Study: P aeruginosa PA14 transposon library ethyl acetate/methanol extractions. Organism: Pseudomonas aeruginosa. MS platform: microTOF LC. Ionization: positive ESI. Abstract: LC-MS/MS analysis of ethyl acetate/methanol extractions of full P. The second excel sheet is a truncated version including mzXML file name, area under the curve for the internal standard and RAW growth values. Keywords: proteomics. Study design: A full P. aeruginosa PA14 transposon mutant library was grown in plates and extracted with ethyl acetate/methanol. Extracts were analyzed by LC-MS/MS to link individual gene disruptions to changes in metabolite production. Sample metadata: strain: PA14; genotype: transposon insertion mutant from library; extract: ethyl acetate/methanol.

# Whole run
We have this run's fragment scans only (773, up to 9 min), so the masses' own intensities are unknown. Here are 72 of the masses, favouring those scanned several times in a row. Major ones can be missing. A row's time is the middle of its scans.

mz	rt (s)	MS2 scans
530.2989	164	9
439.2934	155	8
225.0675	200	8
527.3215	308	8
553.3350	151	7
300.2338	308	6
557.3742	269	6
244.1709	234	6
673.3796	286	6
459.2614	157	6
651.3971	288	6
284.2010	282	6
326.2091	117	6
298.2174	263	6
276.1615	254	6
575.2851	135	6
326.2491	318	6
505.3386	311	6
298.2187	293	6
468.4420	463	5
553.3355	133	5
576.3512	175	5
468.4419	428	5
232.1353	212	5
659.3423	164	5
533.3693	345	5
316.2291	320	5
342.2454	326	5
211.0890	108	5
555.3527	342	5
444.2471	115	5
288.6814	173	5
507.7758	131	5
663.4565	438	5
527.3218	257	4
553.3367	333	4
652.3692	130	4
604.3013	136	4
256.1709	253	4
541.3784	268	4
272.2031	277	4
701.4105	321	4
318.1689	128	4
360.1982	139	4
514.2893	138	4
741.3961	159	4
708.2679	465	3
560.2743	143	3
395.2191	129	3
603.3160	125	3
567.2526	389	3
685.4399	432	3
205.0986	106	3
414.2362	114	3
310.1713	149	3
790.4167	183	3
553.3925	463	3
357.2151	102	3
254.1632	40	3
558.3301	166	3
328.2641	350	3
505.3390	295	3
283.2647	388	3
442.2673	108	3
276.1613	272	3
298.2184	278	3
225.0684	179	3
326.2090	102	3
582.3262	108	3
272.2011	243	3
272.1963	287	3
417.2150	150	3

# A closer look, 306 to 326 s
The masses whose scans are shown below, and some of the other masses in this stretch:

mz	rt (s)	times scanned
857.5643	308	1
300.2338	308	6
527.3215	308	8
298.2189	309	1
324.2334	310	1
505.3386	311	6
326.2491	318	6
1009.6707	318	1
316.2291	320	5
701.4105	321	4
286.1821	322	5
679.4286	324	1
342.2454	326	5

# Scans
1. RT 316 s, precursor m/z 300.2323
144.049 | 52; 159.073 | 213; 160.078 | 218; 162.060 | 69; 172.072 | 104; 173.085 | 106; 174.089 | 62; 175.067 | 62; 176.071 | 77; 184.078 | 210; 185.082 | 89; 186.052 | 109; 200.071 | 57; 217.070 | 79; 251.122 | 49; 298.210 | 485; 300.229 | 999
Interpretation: Best ion formula, uncertain: C20H30NO+. This scan alone may not settle the call. Much of the strong signal is not assigned to this ion.

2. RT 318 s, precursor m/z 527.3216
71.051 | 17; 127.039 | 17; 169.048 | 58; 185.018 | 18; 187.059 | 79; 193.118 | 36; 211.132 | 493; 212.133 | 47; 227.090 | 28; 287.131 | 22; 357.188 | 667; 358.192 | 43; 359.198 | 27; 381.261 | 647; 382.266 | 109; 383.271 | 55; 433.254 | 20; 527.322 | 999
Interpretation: Likely Rha-C10-C10, CCCCCCCC(CC(=O)O)OC(=O)CC(CCCCCCC)OC1OC(C)C(O)C(O)C1O or a close isomer (C26H48O9, [M+Na]+). Class: Fatty Acyls.

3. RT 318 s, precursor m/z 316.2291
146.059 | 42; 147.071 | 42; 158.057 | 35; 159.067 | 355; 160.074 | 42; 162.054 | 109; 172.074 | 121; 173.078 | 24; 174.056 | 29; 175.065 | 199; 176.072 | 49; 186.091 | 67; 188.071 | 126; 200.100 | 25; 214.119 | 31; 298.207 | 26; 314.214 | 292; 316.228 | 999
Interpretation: Best ion formula, uncertain: C20H30NO2+.

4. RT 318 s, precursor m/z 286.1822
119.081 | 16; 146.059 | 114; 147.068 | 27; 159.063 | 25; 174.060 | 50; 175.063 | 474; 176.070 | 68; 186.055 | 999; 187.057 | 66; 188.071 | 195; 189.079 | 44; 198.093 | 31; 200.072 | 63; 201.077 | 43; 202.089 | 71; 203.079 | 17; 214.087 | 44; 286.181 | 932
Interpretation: Probably not a sample metabolite as such: calcium adduct ion, CaC15H29NNa+.

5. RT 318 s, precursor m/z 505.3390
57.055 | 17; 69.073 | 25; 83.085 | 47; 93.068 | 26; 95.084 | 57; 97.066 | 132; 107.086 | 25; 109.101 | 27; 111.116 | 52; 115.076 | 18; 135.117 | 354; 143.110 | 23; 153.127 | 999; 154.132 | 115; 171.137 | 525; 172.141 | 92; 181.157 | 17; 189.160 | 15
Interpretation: Elutes with scan 2, and together they fit one molecule, C26H48O9, as [M+Na]+ there and [M+H]+ here. Likely Rha-C10-C10, CCCCCCCC(CC(=O)O)OC(=O)CC(CCCCCCC)OC1OC(C)C(O)C(O)C1O or a close isomer (C26H48O9, [M+H]+). Class: Fatty Acyls.

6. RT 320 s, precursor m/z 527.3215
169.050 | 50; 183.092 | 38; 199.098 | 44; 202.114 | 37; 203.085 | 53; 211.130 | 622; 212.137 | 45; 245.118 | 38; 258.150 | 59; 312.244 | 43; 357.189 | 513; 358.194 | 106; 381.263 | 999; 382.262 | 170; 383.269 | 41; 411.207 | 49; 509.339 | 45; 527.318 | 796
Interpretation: Likely Rha-C10-C10, CCCCCCCC(CC(=O)O)OC(=O)CC(CCCCCCC)OC1OC(C)C(O)C(O)C1O or a close isomer (C26H48O9, [M+Na]+). Class: Fatty Acyls.

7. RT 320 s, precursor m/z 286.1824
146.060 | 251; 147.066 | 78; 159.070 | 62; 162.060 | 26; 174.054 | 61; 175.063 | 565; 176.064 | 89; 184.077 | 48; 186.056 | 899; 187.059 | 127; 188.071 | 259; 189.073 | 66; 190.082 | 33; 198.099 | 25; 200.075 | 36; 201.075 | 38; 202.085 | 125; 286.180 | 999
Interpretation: Probably not a sample metabolite as such: calcium adduct ion, CaC15H29NNa+.

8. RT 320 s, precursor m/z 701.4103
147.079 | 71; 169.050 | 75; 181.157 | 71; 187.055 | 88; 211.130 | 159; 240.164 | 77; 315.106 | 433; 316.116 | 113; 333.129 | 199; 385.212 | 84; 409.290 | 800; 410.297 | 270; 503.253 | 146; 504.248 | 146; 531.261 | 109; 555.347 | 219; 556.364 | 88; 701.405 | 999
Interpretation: Best ion formula, uncertain: C34H62NaO13+.

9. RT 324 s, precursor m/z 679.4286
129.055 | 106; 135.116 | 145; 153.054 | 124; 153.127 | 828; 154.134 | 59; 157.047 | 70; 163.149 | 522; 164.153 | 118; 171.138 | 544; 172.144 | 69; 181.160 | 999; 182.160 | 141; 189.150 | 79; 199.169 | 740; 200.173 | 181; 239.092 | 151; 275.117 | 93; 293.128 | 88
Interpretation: [M+H]+ of C34H62O13; a weak lead is CCCCCCCCCC(CC(=O)OC(CCCCCCC)CC(=O)O)OC1OC(C)C(O)C(O)C1OC1OC(C)C(O)C(O)C1O or something close to it. Class: Fatty Acyls.
Chance of each structure for C34H62O13 [M+H]+: CCCCCCCCCC(CC(=O)OC(CCCCCCC)CC(=O)O)OC1OC(C)C(O)C(O)C1OC1OC(C)C(O)C(O)C1O, p=0.18; CCCCCCCCCC(CC(=O)O)OC(=O)CC(CCCCCCC)OC1OC(C)C(O)C(O)C1OC1OC(C)C(O)C(O)C1O, p=0.14; not listed, p=0.68

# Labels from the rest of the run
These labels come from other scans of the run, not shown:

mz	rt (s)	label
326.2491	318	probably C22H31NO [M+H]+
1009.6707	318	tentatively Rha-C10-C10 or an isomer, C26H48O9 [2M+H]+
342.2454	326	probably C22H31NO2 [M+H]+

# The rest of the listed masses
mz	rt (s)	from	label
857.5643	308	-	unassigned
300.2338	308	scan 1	tentatively C20H30NO+ (the spectrum may be mixed)
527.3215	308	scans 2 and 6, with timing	probably [M+Na]+ of the molecule that gives 505.3386 (likely Rha-C10-C10 or an isomer)
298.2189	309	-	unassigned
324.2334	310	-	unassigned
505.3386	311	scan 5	likely Rha-C10-C10 or an isomer, C26H48O9 [M+H]+
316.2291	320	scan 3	tentatively C20H30NO2+
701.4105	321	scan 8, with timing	probably [M+Na]+ of the molecule that gives 679.4286 (C34H62O13)
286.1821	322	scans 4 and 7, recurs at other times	probably a calcium adduct ion (perhaps background, or a peak's tail)
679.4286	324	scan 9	tentatively CCCCCCCCCC(CC(=O)OC(CCCCCCC)CC(=O)O)OC1OC(C)C(O)C(O)C1OC1OC(C)C(O)C(O)C1O or an isomer, C34H62O13 [M+H]+

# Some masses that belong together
- At 311 s, 2 masses probably come from one molecule, likely Rha-C10-C10 or an isomer (C26H48O9): 505.3386 [M+H]+ and 527.3215 [M+Na]+.
- At 324 s, 2 masses probably come from one molecule, tentatively CCCCCCCCCC(CC(=O)OC(CCCCCCC)CC(=O)O)OC1OC(C)C(O)C(O)C1OC1OC(C)C(O)C(O)C1O or an isomer (C34H62O13): 679.4286 [M+H]+ and 701.4105 [M+Na]+.